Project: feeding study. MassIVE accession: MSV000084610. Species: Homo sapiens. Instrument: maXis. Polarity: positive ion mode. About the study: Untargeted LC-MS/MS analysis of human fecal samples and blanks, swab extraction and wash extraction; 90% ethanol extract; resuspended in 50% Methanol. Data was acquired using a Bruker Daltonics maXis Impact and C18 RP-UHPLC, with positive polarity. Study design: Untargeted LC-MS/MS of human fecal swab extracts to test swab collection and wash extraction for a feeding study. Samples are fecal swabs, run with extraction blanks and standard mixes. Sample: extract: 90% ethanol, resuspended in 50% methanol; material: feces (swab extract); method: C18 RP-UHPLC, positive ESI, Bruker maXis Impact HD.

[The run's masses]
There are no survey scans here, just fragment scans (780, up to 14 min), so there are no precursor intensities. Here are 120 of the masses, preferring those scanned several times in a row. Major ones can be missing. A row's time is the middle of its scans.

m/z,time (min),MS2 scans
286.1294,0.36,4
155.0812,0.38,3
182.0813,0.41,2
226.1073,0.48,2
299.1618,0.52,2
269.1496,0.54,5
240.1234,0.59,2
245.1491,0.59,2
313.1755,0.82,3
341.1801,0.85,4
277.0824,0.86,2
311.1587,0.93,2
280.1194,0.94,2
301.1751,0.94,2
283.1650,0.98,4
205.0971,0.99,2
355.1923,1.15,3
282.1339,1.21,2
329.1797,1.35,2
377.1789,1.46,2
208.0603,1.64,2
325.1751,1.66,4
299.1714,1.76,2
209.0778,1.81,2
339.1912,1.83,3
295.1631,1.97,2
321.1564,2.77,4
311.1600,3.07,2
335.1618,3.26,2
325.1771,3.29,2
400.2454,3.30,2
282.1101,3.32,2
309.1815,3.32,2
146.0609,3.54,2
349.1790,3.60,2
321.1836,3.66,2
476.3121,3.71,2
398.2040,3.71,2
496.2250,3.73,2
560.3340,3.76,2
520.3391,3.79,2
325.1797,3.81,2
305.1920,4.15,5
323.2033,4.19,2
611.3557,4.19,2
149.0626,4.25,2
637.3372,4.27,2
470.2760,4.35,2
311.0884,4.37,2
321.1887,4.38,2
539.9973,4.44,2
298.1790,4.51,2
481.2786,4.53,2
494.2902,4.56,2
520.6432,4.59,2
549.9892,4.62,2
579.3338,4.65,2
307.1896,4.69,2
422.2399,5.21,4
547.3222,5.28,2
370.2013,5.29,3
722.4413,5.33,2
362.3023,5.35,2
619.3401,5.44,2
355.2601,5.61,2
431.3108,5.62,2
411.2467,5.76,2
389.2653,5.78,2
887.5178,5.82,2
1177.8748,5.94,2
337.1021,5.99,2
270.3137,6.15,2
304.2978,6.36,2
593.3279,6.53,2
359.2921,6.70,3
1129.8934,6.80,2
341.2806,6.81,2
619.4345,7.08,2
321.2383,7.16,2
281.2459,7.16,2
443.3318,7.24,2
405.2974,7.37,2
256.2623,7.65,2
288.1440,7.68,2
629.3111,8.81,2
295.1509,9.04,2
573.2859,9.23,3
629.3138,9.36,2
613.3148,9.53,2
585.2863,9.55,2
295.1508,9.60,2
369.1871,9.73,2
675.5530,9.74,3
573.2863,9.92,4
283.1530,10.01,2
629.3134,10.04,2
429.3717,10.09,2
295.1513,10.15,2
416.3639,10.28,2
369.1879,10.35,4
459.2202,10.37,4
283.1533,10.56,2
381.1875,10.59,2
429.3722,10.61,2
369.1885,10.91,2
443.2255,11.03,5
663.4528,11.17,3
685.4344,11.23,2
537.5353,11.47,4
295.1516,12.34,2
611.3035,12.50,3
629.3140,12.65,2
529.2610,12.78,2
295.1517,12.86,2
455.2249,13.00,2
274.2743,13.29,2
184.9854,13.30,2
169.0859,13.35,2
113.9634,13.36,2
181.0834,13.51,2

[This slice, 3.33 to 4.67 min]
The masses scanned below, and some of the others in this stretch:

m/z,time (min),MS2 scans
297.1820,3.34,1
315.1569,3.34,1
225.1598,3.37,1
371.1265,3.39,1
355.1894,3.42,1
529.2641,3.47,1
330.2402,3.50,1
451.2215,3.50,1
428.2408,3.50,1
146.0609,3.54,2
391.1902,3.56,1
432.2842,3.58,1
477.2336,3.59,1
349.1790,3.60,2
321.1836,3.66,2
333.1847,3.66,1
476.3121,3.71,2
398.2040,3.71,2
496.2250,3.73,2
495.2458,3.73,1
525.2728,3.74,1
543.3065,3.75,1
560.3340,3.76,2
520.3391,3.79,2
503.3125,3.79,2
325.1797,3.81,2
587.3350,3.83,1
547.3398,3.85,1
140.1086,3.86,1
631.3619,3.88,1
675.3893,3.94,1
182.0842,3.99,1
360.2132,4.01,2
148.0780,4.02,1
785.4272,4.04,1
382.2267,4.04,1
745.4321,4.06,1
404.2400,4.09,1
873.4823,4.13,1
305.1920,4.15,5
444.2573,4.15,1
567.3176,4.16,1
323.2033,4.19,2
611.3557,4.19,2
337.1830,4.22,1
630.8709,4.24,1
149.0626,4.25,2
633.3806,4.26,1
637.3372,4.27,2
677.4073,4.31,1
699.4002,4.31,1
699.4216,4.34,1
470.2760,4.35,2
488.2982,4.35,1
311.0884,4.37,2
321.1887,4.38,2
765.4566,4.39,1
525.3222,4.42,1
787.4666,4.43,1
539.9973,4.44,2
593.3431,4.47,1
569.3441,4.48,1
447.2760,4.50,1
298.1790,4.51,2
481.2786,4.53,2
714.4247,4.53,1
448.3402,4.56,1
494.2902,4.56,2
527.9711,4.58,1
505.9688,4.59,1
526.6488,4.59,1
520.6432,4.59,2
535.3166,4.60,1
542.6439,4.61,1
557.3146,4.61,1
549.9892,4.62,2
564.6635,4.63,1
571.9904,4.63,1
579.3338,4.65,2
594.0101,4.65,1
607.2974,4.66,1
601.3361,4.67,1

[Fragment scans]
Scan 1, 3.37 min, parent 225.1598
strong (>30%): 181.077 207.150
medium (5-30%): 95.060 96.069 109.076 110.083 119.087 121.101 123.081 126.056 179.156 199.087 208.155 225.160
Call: Ion formula probably C12H21N2O2+. A better scan would help confirm this.

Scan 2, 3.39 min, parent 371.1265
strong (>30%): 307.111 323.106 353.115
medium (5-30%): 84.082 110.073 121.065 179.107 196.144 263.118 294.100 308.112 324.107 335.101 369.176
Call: Losses from the precursor: H2O to 353.115, CH2O2 + H2O to 307.111. By mass alone: 84.082 C5H10N+.

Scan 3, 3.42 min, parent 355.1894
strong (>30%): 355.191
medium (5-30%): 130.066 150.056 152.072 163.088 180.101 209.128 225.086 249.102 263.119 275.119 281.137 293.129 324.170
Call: No confident match or formula.

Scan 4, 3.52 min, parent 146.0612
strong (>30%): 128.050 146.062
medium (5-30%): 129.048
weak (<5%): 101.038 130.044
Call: Ion formula probably C6H12NOS+. This spectrum alone may not be enough to confirm it.
Annotated peaks:
128.050 C6H10NS+ loss of H2O
146.062 C6H12NOS+ precursor

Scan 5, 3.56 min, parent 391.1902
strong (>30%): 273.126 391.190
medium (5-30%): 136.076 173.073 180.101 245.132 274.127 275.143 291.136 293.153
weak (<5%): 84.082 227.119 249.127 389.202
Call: Losses from the precursor: C6H10O4 to 245.132. By mass alone: 84.082 C5H10N+.

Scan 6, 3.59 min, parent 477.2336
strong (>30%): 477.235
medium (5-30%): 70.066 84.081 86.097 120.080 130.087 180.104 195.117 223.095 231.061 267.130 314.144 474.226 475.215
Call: By mass alone: 130.087 C6H12NO2+, 86.097 C5H12N+, 84.081 C5H10N+, 70.066 C4H8N+. Often a marker: 86.097 (leucine or isoleucine immonium), 84.081 (lysine or pipecolate immonium), 70.066 (proline immonium); isomers are possible.

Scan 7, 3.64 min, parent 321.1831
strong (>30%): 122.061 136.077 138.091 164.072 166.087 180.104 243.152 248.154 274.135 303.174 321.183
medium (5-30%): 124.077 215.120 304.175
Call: Losses from the precursor: H2O to 303.174. Ranked ion formulas (unconfirmed): C14H29N2O4S+, score 0.24.

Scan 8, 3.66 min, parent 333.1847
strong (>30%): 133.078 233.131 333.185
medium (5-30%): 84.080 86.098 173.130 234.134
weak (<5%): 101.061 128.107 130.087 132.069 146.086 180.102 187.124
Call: By mass alone: 101.061 C5H9O2+, 84.080 C5H10N+.

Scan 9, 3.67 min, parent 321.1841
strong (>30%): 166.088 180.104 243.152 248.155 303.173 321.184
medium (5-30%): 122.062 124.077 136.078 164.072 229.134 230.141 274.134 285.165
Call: Losses from the precursor: H2O to 303.173, 2 H2O to 285.165.

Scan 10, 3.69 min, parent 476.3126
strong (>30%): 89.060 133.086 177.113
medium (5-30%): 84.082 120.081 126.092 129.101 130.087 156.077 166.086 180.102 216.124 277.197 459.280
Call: By mass alone: 126.092 C7H12NO+, 89.060 C4H9O2+, 84.082 C5H10N+. Often a marker: 89.060 (polyethylene glycol unit); isomers are possible.

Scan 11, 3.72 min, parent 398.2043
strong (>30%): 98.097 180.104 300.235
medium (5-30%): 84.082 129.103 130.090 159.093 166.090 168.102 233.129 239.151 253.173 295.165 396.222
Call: By mass alone: 98.097 C6H12N+, 84.082 C5H10N+. Often a marker: 84.082 (lysine or pipecolate immonium); isomers are possible.

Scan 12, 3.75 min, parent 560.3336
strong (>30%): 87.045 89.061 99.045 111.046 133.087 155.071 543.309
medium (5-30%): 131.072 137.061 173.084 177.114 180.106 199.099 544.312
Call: Losses from the precursor: NH3 to 543.309. By mass alone: 99.045 C5H7O2+, 89.061 C4H9O2+, 87.045 C4H7O2+. Often a marker: 89.061 (polyethylene glycol unit); isomers are possible.

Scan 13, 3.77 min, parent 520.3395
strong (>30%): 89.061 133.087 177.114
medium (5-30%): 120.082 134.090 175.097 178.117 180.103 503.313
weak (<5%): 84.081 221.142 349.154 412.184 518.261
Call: Losses from the precursor: NH3 to 503.313. By mass alone: 89.061 C4H9O2+. Often a marker: 89.061 (polyethylene glycol unit); isomers are possible. Ranked ion formulas (unconfirmed): C25H50N3O6S+, score 0.10.

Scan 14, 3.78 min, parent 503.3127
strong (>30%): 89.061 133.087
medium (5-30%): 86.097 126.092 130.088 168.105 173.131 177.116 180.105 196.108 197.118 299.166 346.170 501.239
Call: By mass alone: 126.092 C7H12NO+, 89.061 C4H9O2+, 86.097 C5H12N+. Often a marker: 89.061 (polyethylene glycol unit); isomers are possible.

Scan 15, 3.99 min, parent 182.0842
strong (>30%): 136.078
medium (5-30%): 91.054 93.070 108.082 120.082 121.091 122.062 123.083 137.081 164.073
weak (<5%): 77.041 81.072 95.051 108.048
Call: Losses from the precursor: CH2O2 to 136.078. Ranked ion formulas (unconfirmed): C6H16NO3S+, score 0.50. The first would be C6H15NO3S as [M+H]+. Assuming C6H16NO3S+: fragments: 164.073 C6H14NO2S+, 136.078 C5H14NOS+, 122.062 C4H12NOS+, 120.082 C5H14NS+, 108.048 C3H10NOS+.

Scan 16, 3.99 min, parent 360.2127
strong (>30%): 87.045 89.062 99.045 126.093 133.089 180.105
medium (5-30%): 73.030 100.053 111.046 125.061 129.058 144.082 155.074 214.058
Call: Ion formula probably C16H30N3O6+. This spectrum alone may not be enough to confirm it.

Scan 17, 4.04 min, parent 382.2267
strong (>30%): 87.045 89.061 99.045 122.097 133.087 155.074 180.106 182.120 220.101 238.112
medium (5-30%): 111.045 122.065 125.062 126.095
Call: By mass alone: 122.097 C8H12N+, 99.045 C5H7O2+.

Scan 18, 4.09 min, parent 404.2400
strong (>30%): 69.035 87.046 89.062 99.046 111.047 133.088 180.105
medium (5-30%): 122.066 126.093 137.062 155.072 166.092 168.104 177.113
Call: By mass alone: 69.035 C4H5O+.

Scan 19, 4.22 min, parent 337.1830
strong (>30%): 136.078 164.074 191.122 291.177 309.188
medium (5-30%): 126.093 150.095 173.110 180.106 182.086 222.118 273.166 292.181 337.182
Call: Losses from the precursor: CO to 309.188, CH2O2 to 291.177, CH2O2 + H2O to 273.166.

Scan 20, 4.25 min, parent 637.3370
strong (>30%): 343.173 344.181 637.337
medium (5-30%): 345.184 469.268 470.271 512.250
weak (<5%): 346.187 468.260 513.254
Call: Unassigned.

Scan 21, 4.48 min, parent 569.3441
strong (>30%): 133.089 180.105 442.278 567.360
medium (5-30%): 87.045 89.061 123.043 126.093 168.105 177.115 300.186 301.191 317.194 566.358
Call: By mass alone: 89.061 C4H9O2+, 87.045 C4H7O2+. Often a marker: 89.061 (polyethylene glycol unit); isomers are possible.

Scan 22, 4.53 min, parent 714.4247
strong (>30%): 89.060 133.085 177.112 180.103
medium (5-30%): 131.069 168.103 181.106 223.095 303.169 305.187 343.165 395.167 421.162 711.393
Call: By mass alone: 89.060 C4H9O2+. Often a marker: 89.060 (polyethylene glycol unit); isomers are possible.

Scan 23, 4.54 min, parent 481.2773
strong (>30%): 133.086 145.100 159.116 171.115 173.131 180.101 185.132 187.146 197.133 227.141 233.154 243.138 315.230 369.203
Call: Ion formula probably C26H41O8+. A better scan would help confirm this.
Annotated peaks:
133.086 C6H13O3+
145.100 C11H13+
159.116 C12H15+
171.115 C13H15+
173.131 C13H17+
185.132 C14H17+
187.146 C14H19+
197.133 C15H17+
227.141 C16H19O+
233.154 C15H21O2+
243.138 C16H19O2+
315.230 C21H31O2+
369.203 C23H29O4+

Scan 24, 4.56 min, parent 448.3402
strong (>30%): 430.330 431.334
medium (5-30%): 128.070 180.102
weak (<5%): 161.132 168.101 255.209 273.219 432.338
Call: The ion is C27H46NO4+.
Annotated peaks:
128.070 C6H10NO2+
180.102 C10H14NO2+
430.330 C27H44NO3+ loss of H2O

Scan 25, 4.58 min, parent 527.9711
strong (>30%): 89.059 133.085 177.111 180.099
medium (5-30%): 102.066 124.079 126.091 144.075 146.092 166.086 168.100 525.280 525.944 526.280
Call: By mass alone: 89.059 C4H9O2+. Often a marker: 89.059 (polyethylene glycol unit); isomers are possible.

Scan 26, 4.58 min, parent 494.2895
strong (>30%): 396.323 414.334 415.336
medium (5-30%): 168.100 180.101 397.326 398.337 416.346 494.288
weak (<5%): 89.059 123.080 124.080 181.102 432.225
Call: Ion C27H44NO5S+, likely [M+H]+ of C27H43NO5S; structure open.
Annotated peaks:
168.100 C9H14NO2+
180.101 C10H14NO2+
396.323 C27H42NO+ loss of H2O4S
398.337 C27H44NO+ loss of O4S
414.334 C27H44NO2+ loss of SO3
494.288 C27H44NO5S+ precursor

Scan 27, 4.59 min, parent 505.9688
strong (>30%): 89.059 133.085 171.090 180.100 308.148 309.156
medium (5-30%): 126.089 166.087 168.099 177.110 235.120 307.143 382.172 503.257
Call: By mass alone: 89.059 C4H9O2+. Often a marker: 89.059 (polyethylene glycol unit); isomers are possible.

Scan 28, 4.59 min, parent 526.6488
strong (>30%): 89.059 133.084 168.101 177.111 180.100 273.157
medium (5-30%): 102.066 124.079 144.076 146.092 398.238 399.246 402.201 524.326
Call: By mass alone: 89.059 C4H9O2+. Often a marker: 89.059 (polyethylene glycol unit); isomers are possible.

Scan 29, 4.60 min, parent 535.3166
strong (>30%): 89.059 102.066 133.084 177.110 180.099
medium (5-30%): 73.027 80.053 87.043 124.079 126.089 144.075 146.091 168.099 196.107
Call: Ion formula probably C29H47N2O5S+. This ion alone may not settle the call.
Annotated peaks:
73.027 C3H5O2+
87.043 C4H7O2+
126.089 C7H12NO+
168.099 C9H14NO2+
180.099 C10H14NO2+

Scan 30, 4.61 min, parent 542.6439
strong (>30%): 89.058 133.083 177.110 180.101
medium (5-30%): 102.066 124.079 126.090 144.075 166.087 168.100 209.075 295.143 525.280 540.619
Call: By mass alone: 89.058 C4H9O2+. Often a marker: 89.058 (polyethylene glycol unit); isomers are possible.

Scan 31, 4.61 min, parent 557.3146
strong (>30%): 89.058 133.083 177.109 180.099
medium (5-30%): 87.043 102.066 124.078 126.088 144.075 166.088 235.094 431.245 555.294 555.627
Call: By mass alone: 89.058 C4H9O2+, 87.043 C4H7O2+. Often a marker: 89.058 (polyethylene glycol unit); isomers are possible.

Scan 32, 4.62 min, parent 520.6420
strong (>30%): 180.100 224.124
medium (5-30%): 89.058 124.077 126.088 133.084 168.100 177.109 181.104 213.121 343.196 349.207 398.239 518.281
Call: By mass alone: 89.058 C4H9O2+.

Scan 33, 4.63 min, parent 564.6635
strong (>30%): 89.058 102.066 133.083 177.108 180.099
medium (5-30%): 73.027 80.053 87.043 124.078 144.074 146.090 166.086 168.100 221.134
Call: By mass alone: 89.058 C4H9O2+, 87.043 C4H7O2+, 73.027 C3H5O2+. Often a marker: 89.058 (polyethylene glycol unit); isomers are possible.

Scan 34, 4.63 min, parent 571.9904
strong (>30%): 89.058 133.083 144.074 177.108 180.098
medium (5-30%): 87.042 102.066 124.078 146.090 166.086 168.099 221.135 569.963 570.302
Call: By mass alone: 144.074 C5H10N3O2+, 89.058 C4H9O2+, 87.042 C4H7O2+. Often a marker: 89.058 (polyethylene glycol unit); isomers are possible.

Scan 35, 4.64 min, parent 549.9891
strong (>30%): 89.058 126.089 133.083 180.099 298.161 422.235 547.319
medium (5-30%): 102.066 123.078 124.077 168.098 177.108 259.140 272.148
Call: By mass alone: 124.077 C7H10NO+, 89.058 C4H9O2+. Often a marker: 89.058 (polyethylene glycol unit); isomers are possible.

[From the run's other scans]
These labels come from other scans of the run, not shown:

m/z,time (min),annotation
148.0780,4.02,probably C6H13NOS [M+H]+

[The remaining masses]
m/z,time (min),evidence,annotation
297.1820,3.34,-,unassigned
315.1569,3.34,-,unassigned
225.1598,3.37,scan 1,tentatively C12H21N2O2+
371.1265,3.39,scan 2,unassigned
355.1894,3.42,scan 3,unassigned
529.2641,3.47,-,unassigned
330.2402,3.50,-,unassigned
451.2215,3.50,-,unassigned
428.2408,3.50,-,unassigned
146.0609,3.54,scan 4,tentatively C6H12NOS+
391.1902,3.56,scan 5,unassigned
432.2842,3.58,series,"likely a PEG-type polymer or detergent, in a series 44.026 Da apart in neutral mass"
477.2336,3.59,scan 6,unassigned
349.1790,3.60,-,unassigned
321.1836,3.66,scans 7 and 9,unassigned
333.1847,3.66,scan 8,unassigned
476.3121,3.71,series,"likely a PEG-type polymer or detergent, in a series 44.026 Da apart in neutral mass"
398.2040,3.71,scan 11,unassigned
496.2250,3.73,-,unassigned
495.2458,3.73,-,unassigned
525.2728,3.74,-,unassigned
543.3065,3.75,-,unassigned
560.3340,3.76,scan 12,unassigned
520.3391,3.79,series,"likely a PEG-type polymer or detergent, in a series 44.026 Da apart in neutral mass"
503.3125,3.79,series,"likely a PEG-type polymer or detergent, in a series 44.026 Da apart in neutral mass"
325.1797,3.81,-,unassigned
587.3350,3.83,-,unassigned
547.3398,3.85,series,"likely a PEG-type polymer or detergent, in a series 44.026 Da apart in neutral mass"
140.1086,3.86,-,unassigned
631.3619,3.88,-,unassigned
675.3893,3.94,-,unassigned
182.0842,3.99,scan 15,unassigned
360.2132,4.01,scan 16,tentatively C16H30N3O6+
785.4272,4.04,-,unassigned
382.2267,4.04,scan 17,unassigned
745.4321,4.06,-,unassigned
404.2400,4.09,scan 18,unassigned
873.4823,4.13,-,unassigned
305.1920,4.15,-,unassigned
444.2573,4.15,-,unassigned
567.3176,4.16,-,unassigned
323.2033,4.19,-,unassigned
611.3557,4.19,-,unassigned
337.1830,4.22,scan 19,unassigned
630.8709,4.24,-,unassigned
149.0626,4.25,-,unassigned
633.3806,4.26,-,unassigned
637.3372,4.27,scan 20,unassigned
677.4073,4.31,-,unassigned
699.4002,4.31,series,"likely a PEG-type polymer or detergent, in a series 44.026 Da apart in neutral mass"
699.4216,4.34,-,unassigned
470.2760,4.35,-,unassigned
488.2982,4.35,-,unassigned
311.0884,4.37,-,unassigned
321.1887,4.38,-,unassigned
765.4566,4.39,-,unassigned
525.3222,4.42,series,"likely a PEG-type polymer or detergent, in a series 44.026 Da apart in neutral mass"
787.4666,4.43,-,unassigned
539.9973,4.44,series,"likely a PEG-type polymer or detergent, in a series 44.026 Da apart in neutral mass"
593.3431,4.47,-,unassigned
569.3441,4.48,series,"likely a PEG-type polymer or detergent, in a series 44.026 Da apart in neutral mass"
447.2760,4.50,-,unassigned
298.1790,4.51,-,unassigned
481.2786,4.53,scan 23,tentatively C26H41O8+
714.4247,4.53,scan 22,unassigned
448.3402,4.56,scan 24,C27H46NO4+
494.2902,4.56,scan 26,probably C27H43NO5S [M+H]+
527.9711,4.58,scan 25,unassigned
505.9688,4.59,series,"likely a PEG-type polymer or detergent, in a series 44.026 Da apart in neutral mass"
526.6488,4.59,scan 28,unassigned
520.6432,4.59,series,"likely a PEG-type polymer or detergent, in a series 44.026 Da apart in neutral mass"
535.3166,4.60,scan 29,tentatively C29H47N2O5S+
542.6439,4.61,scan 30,unassigned
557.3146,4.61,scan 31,unassigned
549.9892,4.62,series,"likely a PEG-type polymer or detergent, in a series 44.026 Da apart in neutral mass"
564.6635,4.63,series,"likely a PEG-type polymer or detergent, in a series 44.026 Da apart in neutral mass"
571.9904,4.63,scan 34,unassigned
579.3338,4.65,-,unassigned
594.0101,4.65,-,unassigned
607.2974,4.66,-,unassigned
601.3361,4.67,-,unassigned